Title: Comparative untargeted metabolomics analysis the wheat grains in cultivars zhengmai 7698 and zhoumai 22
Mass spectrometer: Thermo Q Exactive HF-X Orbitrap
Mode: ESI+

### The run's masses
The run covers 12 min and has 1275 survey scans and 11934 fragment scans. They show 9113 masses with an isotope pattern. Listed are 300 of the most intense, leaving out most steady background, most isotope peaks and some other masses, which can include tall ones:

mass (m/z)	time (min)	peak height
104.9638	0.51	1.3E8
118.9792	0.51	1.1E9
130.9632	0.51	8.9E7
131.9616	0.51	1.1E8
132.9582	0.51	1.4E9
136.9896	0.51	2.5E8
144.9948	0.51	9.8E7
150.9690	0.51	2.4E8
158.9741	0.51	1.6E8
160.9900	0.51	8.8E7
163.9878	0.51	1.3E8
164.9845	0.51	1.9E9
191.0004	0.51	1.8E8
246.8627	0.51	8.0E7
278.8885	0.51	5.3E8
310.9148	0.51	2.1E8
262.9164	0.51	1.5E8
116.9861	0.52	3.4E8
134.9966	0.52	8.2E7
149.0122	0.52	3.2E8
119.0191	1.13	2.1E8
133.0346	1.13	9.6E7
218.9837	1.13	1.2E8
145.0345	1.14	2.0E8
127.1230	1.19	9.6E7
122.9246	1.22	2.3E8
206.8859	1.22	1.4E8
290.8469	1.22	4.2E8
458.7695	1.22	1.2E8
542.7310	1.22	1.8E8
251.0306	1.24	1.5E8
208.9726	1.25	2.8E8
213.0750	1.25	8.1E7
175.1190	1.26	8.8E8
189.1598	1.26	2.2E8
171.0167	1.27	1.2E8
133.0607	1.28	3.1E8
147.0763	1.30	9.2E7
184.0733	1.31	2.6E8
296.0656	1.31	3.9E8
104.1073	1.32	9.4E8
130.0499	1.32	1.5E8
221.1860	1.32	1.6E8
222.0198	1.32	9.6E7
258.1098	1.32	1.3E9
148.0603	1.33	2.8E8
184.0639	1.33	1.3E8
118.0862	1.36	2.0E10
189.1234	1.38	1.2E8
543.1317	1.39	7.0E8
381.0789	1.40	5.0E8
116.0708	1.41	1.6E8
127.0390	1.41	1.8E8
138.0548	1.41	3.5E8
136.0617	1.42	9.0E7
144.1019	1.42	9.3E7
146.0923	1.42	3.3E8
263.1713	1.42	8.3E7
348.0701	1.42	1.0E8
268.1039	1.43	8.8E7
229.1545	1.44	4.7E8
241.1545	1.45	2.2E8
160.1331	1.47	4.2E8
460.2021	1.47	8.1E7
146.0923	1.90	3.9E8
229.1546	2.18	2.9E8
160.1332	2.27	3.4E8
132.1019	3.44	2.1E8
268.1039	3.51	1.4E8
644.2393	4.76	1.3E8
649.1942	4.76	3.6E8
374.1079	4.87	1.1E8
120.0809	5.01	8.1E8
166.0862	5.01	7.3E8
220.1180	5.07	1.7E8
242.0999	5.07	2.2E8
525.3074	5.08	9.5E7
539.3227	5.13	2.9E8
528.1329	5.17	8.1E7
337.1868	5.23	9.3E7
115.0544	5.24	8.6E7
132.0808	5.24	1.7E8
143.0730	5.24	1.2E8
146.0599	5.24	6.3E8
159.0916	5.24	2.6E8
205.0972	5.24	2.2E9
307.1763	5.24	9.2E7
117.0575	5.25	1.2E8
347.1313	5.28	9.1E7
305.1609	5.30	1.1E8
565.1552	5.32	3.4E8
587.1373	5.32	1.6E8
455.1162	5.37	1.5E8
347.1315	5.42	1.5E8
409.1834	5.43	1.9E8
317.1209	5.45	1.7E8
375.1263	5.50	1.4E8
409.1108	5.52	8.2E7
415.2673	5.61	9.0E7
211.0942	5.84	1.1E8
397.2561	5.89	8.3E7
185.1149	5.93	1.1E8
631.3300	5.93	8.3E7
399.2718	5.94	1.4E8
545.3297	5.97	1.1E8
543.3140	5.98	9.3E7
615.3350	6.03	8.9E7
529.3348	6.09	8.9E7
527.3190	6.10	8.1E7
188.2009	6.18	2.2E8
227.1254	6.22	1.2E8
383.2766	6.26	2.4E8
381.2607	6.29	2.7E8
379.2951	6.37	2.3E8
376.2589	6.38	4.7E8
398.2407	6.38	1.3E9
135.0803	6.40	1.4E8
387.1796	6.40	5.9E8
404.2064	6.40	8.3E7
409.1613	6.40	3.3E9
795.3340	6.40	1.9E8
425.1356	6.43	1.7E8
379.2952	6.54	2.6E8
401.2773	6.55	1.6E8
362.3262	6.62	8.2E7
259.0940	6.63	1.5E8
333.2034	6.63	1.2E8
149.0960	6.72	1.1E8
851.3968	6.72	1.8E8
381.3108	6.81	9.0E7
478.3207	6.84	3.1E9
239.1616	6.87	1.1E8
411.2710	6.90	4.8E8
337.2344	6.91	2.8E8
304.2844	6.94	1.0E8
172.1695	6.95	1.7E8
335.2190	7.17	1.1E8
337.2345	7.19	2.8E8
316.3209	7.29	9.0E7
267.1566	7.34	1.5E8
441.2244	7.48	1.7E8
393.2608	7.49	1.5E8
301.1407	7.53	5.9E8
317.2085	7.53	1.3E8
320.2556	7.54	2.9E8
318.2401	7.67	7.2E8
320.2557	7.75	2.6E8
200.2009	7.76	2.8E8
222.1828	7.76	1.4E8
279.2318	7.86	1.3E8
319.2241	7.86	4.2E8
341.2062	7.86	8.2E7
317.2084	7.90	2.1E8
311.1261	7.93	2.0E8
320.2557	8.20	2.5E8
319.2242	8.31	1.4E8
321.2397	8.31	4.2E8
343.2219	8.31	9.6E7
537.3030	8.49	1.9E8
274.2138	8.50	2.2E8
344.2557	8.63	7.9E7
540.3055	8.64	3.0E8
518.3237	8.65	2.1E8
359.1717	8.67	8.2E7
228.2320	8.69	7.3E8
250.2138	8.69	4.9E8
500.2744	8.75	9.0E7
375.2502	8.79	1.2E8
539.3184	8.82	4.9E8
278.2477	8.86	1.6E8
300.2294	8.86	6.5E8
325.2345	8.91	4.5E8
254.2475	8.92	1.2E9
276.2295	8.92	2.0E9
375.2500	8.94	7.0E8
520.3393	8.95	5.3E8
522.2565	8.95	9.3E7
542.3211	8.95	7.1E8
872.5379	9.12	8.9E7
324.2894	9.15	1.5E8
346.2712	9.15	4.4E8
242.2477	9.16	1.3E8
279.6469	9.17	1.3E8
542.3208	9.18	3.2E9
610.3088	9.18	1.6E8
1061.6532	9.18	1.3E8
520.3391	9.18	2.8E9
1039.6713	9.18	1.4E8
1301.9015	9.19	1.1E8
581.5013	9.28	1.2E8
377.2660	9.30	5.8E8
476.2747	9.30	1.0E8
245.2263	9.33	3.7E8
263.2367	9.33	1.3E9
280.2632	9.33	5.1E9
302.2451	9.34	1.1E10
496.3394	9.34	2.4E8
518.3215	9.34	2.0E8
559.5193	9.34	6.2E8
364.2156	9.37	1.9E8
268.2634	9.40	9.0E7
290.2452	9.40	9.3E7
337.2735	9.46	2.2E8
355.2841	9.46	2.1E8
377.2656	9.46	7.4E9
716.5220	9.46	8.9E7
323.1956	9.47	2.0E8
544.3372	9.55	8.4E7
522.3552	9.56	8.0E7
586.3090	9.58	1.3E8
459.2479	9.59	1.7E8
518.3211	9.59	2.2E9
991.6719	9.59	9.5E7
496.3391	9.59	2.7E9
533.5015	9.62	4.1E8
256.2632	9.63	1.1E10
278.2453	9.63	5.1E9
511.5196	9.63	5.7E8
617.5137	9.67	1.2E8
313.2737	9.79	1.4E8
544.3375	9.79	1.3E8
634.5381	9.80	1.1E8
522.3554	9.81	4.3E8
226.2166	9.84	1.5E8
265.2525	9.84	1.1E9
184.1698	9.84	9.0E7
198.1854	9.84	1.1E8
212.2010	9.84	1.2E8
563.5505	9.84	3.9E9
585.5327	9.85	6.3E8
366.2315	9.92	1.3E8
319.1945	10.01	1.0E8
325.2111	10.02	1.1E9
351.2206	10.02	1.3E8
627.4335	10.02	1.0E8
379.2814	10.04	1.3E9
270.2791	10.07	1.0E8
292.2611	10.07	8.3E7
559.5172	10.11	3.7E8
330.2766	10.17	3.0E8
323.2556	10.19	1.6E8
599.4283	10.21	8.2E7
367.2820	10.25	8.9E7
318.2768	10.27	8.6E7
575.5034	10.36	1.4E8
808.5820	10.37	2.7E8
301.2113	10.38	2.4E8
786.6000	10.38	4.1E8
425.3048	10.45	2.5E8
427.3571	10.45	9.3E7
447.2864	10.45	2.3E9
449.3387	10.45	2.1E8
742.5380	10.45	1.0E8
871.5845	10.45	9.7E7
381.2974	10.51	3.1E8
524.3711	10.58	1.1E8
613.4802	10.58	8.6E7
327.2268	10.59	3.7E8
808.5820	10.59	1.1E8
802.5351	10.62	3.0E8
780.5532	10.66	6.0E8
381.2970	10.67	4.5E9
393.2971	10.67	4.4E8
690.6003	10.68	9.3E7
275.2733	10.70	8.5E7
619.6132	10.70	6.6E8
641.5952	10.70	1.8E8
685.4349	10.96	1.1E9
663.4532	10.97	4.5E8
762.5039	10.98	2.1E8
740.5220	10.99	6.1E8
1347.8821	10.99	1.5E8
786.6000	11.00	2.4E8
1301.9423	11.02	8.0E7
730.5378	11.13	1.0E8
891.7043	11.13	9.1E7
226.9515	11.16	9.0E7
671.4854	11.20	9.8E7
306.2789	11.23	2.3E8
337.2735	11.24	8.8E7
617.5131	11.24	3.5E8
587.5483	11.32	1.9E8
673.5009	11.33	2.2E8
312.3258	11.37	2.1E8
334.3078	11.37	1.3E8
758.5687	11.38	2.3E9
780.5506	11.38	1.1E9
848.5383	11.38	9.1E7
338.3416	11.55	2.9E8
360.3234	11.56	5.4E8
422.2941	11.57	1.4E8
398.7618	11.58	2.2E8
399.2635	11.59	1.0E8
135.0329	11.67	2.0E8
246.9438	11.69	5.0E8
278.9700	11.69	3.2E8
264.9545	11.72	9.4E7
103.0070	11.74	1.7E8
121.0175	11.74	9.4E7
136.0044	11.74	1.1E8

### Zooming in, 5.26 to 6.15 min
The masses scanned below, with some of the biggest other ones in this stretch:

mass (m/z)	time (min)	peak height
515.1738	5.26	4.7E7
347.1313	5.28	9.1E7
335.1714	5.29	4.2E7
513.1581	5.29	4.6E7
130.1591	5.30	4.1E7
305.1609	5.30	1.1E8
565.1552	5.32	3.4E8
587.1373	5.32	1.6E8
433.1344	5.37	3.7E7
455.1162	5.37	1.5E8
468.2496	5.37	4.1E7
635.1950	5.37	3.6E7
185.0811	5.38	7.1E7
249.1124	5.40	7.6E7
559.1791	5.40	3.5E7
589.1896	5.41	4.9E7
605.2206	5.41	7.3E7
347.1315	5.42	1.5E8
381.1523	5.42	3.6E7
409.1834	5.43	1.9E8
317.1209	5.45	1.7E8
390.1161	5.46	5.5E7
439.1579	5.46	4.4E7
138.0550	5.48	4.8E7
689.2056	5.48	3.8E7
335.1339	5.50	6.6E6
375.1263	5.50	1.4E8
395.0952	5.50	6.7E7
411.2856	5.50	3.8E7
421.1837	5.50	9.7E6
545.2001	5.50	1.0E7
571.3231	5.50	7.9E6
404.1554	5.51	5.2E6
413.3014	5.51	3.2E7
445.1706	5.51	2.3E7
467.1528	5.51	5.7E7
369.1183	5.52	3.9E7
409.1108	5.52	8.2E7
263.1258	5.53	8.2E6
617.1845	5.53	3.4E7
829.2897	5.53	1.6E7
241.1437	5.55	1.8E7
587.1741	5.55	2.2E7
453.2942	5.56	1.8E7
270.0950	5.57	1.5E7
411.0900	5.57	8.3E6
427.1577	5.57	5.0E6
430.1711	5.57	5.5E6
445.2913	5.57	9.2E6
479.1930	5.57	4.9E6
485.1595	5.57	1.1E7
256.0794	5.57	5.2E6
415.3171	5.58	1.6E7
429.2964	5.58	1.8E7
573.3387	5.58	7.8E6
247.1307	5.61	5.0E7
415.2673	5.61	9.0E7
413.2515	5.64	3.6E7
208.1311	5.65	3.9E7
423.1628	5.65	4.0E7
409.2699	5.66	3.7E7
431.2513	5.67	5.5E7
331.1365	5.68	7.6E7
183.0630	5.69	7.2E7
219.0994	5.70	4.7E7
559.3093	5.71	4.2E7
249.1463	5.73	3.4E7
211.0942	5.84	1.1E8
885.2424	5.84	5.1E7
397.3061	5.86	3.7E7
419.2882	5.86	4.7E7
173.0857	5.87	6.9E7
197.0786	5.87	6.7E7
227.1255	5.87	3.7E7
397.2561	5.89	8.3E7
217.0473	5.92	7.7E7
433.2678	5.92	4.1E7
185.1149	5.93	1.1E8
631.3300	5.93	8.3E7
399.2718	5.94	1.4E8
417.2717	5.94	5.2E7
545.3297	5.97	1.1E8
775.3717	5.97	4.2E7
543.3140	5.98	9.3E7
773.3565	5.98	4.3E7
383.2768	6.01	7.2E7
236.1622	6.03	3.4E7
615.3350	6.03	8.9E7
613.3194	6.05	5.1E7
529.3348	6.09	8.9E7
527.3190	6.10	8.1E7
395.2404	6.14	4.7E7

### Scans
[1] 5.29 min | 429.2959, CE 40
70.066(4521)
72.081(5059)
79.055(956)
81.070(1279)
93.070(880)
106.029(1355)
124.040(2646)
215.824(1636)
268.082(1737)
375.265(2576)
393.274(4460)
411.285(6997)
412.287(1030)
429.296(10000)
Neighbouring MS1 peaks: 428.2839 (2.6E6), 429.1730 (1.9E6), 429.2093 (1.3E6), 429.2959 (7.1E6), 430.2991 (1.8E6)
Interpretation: Best ion formula, uncertain: C22H41N2O6+.
Peak assignments: 70.066 C4H8N+ | 72.081 C4H10N+ | 79.055 C6H7+ | 81.070 C6H9+ | 93.070 C7H9+ | 106.029 C6H4NO+ | 124.040 C6H6NO2+ | 375.265 C22H35N2O3+ (3 H2O lost) | 411.285 C22H39N2O5+ (H2O lost) | 429.296 precursor

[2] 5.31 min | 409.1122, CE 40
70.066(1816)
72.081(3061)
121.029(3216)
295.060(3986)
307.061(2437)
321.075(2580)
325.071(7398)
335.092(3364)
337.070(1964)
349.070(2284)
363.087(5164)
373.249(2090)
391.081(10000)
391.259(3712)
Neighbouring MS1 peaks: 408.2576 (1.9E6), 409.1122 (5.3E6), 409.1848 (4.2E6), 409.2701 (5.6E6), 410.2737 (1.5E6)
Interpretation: Reads as metal adduct ion. The spectrum may be mixed.

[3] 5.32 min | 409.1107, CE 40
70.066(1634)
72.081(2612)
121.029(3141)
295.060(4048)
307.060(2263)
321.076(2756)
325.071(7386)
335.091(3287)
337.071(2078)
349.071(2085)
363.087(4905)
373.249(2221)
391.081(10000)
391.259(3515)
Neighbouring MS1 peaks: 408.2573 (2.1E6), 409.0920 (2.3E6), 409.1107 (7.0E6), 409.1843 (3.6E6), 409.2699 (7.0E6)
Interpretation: Reads as metal adduct ion. The spectrum may be mixed.

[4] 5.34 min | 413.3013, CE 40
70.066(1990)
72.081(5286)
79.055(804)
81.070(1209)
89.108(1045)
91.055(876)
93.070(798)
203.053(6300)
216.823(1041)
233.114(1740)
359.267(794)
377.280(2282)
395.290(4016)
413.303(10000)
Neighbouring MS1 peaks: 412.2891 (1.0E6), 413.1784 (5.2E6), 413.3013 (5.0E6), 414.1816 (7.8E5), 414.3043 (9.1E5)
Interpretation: Likely formula C22H40N2O5 ([M+H]+, ion C22H41N2O5+). This scan alone may not settle the call. The spectrum may be mixed.
Possible structures for C22H40N2O5 [M+H]+ (probability): CCCCCC(O)C=CC1OC(O)CC(O)C1CC=CCC(=O)NCCCCN (in silico) 0.12 | something else 0.88
Peak assignments: 70.066 C4H8N+ | 72.081 C4H10N+ | 79.055 C6H7+ | 81.070 C6H9+ | 89.108 C4H13N2+ | 91.055 C7H7+ | 93.070 C7H9+ | 233.114 C9H17N2O5+ | 377.280 C22H37N2O3+ (2 H2O lost) | 395.290 C22H39N2O4+ (H2O lost) | 413.303 precursor

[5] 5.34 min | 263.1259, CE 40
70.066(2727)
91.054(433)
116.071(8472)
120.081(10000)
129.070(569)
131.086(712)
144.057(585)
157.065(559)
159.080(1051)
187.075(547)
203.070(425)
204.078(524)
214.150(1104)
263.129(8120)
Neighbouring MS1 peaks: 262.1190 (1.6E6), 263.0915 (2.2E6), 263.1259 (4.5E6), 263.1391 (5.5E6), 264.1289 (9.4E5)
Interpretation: By mass alone: 131.086 C10H11+, 129.070 C10H9+, 120.081 C8H10N+, 116.071 C5H10NO2+, 70.066 C4H8N+. No formula scored well. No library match. The spectrum may be mixed.

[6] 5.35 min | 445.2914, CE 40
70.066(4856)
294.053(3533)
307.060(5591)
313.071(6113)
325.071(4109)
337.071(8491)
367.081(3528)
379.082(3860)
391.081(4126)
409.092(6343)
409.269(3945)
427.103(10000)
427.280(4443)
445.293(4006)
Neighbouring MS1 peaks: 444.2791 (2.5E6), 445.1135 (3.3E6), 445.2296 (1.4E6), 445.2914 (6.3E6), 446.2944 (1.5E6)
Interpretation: By mass alone: 70.066 C4H8N+. No formula scored well. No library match. The spectrum may be mixed.

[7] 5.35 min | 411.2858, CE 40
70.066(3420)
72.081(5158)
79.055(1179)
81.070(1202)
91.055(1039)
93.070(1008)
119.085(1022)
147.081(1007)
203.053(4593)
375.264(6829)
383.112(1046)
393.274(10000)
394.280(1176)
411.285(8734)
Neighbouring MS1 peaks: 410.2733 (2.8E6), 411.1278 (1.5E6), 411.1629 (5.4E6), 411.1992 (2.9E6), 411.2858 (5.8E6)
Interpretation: Likely formula C22H38N2O5 ([M+H]+, ion C22H39N2O5+). This scan alone may not settle the call. The spectrum may be mixed.
Peak assignments: 70.066 C4H8N+ | 72.081 C4H10N+ | 79.055 C6H7+ | 81.070 C6H9+ | 91.055 C7H7+ | 93.070 C7H9+ | 119.085 C9H11+ | 147.081 C10H11O+ | 375.264 C22H35N2O3+ (2 H2O lost) | 393.274 C22H37N2O4+ (H2O lost) | 411.285 precursor

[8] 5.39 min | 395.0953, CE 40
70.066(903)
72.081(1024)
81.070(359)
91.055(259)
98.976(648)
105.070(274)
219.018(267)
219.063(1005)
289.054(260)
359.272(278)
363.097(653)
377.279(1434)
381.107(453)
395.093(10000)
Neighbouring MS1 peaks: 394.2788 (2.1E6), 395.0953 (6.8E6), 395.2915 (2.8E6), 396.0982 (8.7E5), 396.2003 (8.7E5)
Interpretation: Losses from the precursor: C6H8O6 to 219.063. By mass alone: 105.070 C8H9+, 91.055 C7H7+, 81.070 C6H9+, 72.081 C4H10N+, 70.066 C4H8N+. No formula scored well. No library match.

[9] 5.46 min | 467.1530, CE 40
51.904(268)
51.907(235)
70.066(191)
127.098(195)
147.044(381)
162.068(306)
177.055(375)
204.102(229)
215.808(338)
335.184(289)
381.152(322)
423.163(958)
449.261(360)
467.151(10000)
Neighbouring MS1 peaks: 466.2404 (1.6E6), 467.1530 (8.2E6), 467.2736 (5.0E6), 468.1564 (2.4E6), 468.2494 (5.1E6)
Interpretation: Losses from the precursor: CO2 to 423.163, C3H2O3 to 381.152. By mass alone: 127.098 C5H11N4+, 70.066 C4H8N+. No formula scored well. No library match.

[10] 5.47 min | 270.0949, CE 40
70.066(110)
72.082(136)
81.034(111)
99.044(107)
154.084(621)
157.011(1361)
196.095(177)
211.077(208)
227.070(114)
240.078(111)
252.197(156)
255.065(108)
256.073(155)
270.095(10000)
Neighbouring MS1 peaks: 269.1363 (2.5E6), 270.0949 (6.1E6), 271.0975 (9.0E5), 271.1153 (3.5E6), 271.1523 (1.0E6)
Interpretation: Losses from the precursor: C2H2O3 to 196.095. By mass alone: 99.044 C5H7O2+, 81.034 C5H5O+, 72.082 C4H10N+, 70.066 C4H8N+. Candidate ion formulas, none certain: C10H17NNaO6+ 0.36. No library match.

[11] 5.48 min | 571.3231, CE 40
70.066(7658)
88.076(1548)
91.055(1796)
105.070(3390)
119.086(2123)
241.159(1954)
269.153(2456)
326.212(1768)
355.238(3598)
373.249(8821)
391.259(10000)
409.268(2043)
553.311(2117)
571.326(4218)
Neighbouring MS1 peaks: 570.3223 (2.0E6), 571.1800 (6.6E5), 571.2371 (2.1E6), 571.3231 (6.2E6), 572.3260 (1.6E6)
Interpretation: By mass alone: 119.086 C9H11+, 105.070 C8H9+, 91.055 C7H7+, 88.076 C4H10NO+, 70.066 C4H8N+. No formula scored well. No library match.

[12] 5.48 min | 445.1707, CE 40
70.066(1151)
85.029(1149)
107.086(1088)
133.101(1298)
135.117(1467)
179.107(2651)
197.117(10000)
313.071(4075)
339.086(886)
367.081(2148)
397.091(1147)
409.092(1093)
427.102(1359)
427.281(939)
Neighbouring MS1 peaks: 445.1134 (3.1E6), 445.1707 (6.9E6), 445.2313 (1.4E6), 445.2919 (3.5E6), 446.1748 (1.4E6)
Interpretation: By mass alone: 135.117 C10H15+, 133.101 C10H13+, 107.086 C8H11+, 85.029 C4H5O2+, 70.066 C4H8N+. No formula scored well. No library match. The spectrum may be mixed.

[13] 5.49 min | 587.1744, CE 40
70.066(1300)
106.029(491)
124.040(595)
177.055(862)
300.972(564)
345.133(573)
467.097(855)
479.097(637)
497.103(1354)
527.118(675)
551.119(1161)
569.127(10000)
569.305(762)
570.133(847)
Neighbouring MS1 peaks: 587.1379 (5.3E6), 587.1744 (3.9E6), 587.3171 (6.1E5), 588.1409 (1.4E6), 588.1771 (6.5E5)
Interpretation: By mass alone: 124.040 C6H6NO2+, 70.066 C4H8N+. No formula scored well. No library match. The spectrum may be mixed.

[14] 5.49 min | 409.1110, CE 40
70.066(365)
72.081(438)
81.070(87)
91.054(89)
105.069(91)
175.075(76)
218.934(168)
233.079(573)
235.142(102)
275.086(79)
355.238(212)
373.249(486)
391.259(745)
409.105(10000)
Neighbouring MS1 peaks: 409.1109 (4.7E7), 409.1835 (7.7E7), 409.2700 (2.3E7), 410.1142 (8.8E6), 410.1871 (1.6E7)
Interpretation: Losses from the precursor: C6H8O6 to 233.079. By mass alone: 91.054 C7H7+, 81.070 C6H9+, 72.081 C4H10N+, 70.066 C4H8N+. No formula scored well. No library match. The spectrum may be mixed.

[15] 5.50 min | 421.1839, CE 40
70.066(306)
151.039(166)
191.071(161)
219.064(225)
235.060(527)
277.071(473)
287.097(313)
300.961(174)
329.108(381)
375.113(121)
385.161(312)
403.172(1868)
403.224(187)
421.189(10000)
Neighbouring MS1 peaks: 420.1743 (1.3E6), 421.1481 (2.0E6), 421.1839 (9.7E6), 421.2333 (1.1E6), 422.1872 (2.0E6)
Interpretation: By mass alone: 70.066 C4H8N+. No formula scored well. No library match.

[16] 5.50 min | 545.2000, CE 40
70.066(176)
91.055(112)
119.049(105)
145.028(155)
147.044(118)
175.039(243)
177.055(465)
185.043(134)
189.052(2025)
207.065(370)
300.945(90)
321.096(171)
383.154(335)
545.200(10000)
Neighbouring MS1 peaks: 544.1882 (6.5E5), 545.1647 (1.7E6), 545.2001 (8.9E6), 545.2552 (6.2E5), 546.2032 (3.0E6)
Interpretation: By mass alone: 91.055 C7H7+, 70.066 C4H8N+. No formula scored well. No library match.

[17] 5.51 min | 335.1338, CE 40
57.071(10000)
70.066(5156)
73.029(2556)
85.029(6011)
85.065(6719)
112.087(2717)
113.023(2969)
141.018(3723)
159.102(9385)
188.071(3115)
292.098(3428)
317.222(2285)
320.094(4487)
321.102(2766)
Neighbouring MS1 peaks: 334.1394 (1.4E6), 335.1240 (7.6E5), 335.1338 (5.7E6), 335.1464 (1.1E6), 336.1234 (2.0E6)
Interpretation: Losses from the precursor: C6H8O6 to 159.102. By mass alone: 159.102 C8H15O3+, 113.023 C5H5O3+, 112.087 C5H10N3+, 85.065 C5H9O+, 85.029 C4H5O2+, 73.029 C3H5O2+, 70.066 C4H8N+, 57.071 C4H9+. Candidate ion formulas, none certain: C15H19N4O5+ 0.11. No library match. The spectrum may be mixed.

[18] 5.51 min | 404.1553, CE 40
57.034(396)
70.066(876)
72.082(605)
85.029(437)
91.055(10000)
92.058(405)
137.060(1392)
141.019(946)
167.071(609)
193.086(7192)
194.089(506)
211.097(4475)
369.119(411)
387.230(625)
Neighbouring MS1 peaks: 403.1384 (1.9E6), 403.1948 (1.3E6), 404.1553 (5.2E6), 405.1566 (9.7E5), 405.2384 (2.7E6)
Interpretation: The ion is C17H26NO10+.
Peak assignments: 85.029 C4H5O2+ | 91.055 C7H7+ | 137.060 C8H9O2+ | 141.019 C6H5O4+ | 167.071 C9H11O3+ | 193.086 C11H13O3+ | 211.097 C11H15O4+ | 369.119 C17H21O9+ (H2O + NH3 lost)

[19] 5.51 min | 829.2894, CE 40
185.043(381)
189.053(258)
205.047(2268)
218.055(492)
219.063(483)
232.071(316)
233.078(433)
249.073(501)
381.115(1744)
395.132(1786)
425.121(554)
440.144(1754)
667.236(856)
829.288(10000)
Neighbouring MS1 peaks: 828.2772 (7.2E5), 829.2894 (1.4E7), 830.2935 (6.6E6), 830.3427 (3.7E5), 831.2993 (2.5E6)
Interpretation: Likely formula C39H50O18 ([M+Na]+, ion C39H50NaO18+).
Possible structures for C39H50O18 [M+Na]+ (probability): COc1cc(C2OCC3C(c4cc(OC)c(OC(CO)C(O)c5cc(OC)c(OC6OC(CO)C(O)C(O)C6O)c(OC)c5)c(OC)c4)OCC23)cc(OC)c1O 0.19 | COc1cc(C2OCC3C(c4cc(OC)c(OC(CO)C(O)c5ccc(OC)c(OC6OC(CO)C(O)C(O)C6O)c5OC)c(OC)c4)OCC23)cc(OC)c1O (in silico) 0.07 | something else 0.74
Peak assignments: 185.043 C6H10NaO5+ | 189.053 C9H10NaO3+ | 205.047 C9H10NaO4+ | 218.055 C10H11NaO4+• | 219.063 C10H12NaO4+ | 232.071 C11H13NaO4+• | 233.078 C11H14NaO4+ | 249.073 C11H14NaO5+ | 381.115 C16H22NaO9+ | 395.132 C17H24NaO9+ | 425.121 C21H22NaO8+ | 440.144 C22H25NaO8+• | 667.236 C33H40NaO13+ | 829.288 precursor

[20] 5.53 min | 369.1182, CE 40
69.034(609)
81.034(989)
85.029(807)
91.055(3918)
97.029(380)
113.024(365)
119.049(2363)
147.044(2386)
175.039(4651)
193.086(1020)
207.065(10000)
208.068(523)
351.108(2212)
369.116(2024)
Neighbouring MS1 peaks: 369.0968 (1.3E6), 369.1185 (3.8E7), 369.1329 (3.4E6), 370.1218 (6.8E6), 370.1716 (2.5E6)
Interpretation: The ion is C17H21O9+.
Peak assignments: 69.034 C4H5O+ | 81.034 C5H5O+ | 85.029 C4H5O2+ | 91.055 C7H7+ | 119.049 C8H7O+ | 147.044 C9H7O2+ | 175.039 C10H7O3+ | 193.086 C11H13O3+ | 207.065 C11H11O4+ | 351.108 C17H19O8+ (H2O lost) | 369.116 precursor

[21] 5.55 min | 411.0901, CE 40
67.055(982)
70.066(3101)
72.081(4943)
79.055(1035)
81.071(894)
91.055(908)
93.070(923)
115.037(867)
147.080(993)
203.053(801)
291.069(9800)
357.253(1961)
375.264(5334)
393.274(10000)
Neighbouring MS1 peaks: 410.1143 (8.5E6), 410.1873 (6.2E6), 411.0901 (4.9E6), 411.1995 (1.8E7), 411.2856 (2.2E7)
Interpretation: By mass alone: 93.070 C7H9+, 91.055 C7H7+, 81.071 C6H9+, 79.055 C6H7+, 72.081 C4H10N+, 70.066 C4H8N+, 67.055 C5H7+. No formula scored well. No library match. The spectrum may be mixed.

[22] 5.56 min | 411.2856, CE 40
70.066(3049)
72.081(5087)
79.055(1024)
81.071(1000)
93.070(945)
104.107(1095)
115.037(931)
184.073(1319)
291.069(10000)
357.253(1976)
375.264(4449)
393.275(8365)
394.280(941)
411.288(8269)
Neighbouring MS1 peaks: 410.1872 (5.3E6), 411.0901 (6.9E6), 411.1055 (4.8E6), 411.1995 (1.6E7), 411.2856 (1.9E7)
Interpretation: Likely formula C22H38N2O5 ([M+H]+, ion C22H39N2O5+). The spectrum may be mixed.
Peak assignments: 70.066 C4H8N+ | 72.081 C4H10N+ | 79.055 C6H7+ | 81.071 C6H9+ | 93.070 C7H9+ | 104.107 C5H14NO+ | 375.264 C22H35N2O3+ (2 H2O lost) | 393.275 C22H37N2O4+ (H2O lost) | 411.288 precursor

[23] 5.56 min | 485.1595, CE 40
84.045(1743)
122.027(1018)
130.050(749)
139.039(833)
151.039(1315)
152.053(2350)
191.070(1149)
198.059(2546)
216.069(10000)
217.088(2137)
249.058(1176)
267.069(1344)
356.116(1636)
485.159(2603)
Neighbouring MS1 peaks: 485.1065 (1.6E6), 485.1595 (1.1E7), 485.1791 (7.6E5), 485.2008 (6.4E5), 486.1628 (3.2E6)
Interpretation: By mass alone: 139.039 C7H7O3+, 130.050 C5H8NO3+, 84.045 C4H6NO+. Candidate ion formulas, none certain: C21H29N2O9S+ 0.24. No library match.

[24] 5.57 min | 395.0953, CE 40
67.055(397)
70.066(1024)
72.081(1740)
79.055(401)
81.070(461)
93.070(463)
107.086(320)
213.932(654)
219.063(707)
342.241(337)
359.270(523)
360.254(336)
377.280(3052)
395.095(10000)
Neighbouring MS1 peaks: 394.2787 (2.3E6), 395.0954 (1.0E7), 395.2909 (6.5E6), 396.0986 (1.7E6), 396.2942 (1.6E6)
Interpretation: Losses from the precursor: C6H8O6 to 219.063. By mass alone: 107.086 C8H11+, 93.070 C7H9+, 81.070 C6H9+, 79.055 C6H7+, 72.081 C4H10N+, 70.066 C4H8N+, 67.055 C5H7+. No formula scored well. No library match.

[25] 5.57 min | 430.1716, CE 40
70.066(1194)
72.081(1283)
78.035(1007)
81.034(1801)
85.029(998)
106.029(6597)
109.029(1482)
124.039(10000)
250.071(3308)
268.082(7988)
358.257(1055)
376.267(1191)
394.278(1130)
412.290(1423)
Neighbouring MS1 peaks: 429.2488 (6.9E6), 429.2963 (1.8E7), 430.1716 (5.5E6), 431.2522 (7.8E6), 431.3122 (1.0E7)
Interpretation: Likely formula C19H27NO10 ([M+H]+, ion C19H28NO10+). The spectrum may be mixed.
Peak assignments: 70.066 C4H8N+ | 72.081 C4H10N+ | 78.035 C5H4N+ | 81.034 C5H5O+ | 85.029 C4H5O2+ | 106.029 C6H4NO+ | 109.029 C6H5O2+ | 124.039 C6H6NO2+ | 250.071 C12H12NO5+ | 268.082 C12H14NO6+

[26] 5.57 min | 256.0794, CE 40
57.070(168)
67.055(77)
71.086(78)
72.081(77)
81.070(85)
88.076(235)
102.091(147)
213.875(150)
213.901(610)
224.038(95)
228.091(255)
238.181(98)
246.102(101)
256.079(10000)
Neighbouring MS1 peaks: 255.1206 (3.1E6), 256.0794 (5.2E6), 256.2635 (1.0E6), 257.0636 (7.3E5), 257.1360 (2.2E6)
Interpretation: By mass alone: 102.091 C5H12NO+, 88.076 C4H10NO+, 72.081 C4H10N+, 71.086 C5H11+, 67.055 C5H7+, 57.070 C4H9+. No formula scored well. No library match.

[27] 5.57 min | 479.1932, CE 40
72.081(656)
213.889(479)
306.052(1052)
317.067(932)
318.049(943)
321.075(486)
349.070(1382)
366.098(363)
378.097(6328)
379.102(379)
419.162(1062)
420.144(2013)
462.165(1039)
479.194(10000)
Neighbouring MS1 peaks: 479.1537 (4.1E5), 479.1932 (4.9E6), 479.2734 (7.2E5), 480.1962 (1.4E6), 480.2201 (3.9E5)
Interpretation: Reads as iron adduct ion (FeC18H37N3O8+).

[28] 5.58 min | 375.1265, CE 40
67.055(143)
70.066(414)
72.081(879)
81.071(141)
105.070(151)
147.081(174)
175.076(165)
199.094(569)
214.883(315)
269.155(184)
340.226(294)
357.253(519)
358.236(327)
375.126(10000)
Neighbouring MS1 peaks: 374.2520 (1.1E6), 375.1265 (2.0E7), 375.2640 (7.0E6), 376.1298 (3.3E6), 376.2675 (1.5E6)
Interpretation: Losses from the precursor: C6H8O6 to 199.094. By mass alone: 105.070 C8H9+, 81.071 C6H9+, 72.081 C4H10N+, 70.066 C4H8N+, 67.055 C5H7+. No formula scored well. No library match.

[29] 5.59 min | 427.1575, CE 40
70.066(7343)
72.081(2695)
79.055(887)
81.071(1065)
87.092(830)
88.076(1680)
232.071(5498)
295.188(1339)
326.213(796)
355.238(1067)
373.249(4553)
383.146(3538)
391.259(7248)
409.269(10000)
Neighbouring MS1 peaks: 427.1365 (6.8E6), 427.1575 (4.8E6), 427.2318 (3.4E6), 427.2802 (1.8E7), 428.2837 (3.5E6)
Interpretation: By mass alone: 88.076 C4H10NO+, 87.092 C4H11N2+, 81.071 C6H9+, 79.055 C6H7+, 72.081 C4H10N+, 70.066 C4H8N+. No formula scored well. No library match. The spectrum may be mixed.

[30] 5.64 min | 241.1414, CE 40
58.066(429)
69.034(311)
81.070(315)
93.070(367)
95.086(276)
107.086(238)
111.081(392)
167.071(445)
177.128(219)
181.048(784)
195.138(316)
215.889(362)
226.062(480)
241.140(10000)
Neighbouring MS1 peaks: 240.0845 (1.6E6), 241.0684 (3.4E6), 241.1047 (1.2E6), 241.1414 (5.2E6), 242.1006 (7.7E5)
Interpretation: Best ion formula, uncertain: C11H22NaO4+. Another ion of the same compound would help confirm this. The spectrum may be mixed.
Peak assignments: 69.034 C4H5O+ | 81.070 C6H9+ | 93.070 C7H9+ | 95.086 C7H11+ | 107.086 C8H11+ | 111.081 C7H11O+ | 241.140 precursor

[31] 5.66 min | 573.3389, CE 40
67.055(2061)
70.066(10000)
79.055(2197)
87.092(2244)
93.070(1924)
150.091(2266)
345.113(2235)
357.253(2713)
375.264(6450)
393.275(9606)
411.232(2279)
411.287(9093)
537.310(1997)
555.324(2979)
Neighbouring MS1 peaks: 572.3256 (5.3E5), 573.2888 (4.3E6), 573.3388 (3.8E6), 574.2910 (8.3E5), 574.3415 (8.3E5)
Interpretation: Losses from the precursor: C6H10O5 to 411.287. By mass alone: 93.070 C7H9+, 87.092 C4H11N2+, 79.055 C6H7+, 70.066 C4H8N+, 67.055 C5H7+. Candidate ion formulas, none certain: C29H45N6O6+ 0.11. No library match. The spectrum may be mixed.

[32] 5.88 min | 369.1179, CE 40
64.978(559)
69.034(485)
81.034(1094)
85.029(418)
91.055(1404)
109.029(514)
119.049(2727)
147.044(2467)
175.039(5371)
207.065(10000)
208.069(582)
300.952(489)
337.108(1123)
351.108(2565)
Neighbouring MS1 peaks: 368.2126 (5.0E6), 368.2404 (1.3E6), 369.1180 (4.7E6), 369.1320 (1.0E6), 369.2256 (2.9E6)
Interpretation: The ion is C17H21O9+.
Peak assignments: 69.034 C4H5O+ | 81.034 C5H5O+ | 85.029 C4H5O2+ | 91.055 C7H7+ | 109.029 C6H5O2+ | 119.049 C8H7O+ | 147.044 C9H7O2+ | 175.039 C10H7O3+ | 207.065 C11H11O4+ | 351.108 C17H19O8+ (H2O lost)

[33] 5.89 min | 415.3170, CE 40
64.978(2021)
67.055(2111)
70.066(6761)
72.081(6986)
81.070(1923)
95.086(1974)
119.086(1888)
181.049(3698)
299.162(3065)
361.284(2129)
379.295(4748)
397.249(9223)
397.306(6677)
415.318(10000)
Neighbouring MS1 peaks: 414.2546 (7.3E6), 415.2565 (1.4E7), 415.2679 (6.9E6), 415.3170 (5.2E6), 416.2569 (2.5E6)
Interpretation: Best ion formula, uncertain: C22H43N2O5+. Another ion of the same compound would help confirm this. The spectrum may be mixed.
Peak assignments: 67.055 C5H7+ | 70.066 C4H8N+ | 72.081 C4H10N+ | 81.070 C6H9+ | 95.086 C7H11+ | 119.086 C9H11+ | 181.049 C9H9O4+ | 379.295 C22H39N2O3+ (2 H2O lost) | 397.306 C22H41N2O4+ (H2O lost) | 415.318 precursor

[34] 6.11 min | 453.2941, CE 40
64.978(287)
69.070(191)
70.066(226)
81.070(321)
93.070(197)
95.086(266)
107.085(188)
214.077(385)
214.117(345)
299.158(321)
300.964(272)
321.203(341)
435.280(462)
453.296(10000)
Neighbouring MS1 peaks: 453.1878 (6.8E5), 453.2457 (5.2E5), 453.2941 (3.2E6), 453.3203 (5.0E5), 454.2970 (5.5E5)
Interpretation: By mass alone: 107.085 C8H11+, 95.086 C7H11+, 93.070 C7H9+, 81.070 C6H9+, 70.066 C4H8N+, 69.070 C5H9+. No formula scored well. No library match.

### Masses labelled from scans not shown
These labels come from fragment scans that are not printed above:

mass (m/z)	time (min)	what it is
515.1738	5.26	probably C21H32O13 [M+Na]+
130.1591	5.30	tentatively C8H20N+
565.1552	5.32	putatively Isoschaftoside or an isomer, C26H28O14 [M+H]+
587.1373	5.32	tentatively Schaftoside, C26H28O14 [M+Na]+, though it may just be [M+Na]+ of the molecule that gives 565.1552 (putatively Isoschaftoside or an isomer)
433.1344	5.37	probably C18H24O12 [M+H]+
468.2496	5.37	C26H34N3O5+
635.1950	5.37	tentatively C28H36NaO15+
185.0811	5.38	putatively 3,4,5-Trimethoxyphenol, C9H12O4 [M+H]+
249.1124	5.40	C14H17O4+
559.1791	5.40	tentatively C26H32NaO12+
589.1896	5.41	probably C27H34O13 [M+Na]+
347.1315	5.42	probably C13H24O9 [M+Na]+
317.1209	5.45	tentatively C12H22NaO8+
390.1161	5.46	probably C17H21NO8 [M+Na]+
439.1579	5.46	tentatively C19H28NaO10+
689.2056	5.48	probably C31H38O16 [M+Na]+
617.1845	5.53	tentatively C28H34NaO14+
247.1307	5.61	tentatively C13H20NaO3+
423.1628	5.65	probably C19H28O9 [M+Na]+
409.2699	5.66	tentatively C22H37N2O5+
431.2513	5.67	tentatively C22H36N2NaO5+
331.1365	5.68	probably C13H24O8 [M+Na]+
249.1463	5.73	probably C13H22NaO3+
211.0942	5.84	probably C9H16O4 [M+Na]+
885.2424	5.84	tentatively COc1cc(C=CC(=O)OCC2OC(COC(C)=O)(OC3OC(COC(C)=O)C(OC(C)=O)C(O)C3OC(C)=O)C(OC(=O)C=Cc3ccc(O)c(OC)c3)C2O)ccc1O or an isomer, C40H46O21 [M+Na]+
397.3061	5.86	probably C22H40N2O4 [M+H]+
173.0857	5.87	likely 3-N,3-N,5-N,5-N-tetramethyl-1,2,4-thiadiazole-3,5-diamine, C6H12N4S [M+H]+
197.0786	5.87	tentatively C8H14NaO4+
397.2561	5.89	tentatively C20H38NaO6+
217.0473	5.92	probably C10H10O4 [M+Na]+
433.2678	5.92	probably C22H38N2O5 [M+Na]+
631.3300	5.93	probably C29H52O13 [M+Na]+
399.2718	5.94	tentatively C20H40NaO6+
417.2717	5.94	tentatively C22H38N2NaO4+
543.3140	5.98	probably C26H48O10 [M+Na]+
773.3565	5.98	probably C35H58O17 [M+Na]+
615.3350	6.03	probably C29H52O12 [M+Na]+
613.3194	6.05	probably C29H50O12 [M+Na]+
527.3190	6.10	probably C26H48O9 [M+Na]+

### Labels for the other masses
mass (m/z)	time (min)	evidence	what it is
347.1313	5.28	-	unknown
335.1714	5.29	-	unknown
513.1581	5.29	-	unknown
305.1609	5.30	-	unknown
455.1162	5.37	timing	probably [M+Na]+ of the molecule that gives 433.1344 (C18H24O12)
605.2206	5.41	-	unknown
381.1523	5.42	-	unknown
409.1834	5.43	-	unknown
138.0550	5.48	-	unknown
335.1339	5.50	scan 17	unknown
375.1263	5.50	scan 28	unknown
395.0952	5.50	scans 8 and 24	unknown
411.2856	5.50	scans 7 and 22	probably C22H38N2O5 [M+H]+ (the spectrum may be mixed)
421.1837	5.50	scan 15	unknown
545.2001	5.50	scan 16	unknown
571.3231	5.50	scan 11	unknown
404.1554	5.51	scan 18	C17H26NO10+
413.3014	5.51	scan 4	probably C22H40N2O5 [M+H]+ (the spectrum may be mixed)
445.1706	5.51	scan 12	unknown
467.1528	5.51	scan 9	unknown
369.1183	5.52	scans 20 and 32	C17H21O9+
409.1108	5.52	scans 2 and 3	probably a metal adduct ion
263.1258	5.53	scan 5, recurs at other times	unknown (perhaps background, or a peak's tail)
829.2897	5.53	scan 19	probably C39H50O18 [M+Na]+
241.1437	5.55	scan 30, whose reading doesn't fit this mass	unknown
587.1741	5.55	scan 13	unknown
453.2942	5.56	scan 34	unknown
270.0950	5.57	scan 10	unknown
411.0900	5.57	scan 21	unknown
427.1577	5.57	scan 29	unknown
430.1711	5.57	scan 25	probably C19H27NO10 [M+H]+ (the spectrum may be mixed)
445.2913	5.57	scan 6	unknown
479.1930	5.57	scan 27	probably an iron adduct ion
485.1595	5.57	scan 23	unknown
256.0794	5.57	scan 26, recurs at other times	unknown (perhaps background, or a peak's tail)
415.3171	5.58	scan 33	tentatively C22H43N2O5+ (the spectrum may be mixed)
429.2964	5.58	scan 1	tentatively C22H41N2O6+
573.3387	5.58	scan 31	unknown
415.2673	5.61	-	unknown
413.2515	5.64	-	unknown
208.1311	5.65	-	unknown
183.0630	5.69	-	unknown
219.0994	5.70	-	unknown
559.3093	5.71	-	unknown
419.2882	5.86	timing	probably [M+Na]+ of the molecule that gives 397.3061 (C22H40N2O4)
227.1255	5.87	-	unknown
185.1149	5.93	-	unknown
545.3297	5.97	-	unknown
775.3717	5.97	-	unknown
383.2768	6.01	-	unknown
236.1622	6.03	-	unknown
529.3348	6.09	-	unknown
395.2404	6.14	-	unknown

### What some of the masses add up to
- At 5.37 min, 2 masses probably come from one molecule, C18H24O12: 433.1344 [M+H]+ and 455.1162 [M+Na]+.
- At 5.86 min, 2 masses probably come from one molecule, C22H40N2O4: 397.3061 [M+H]+ and 419.2882 [M+Na]+.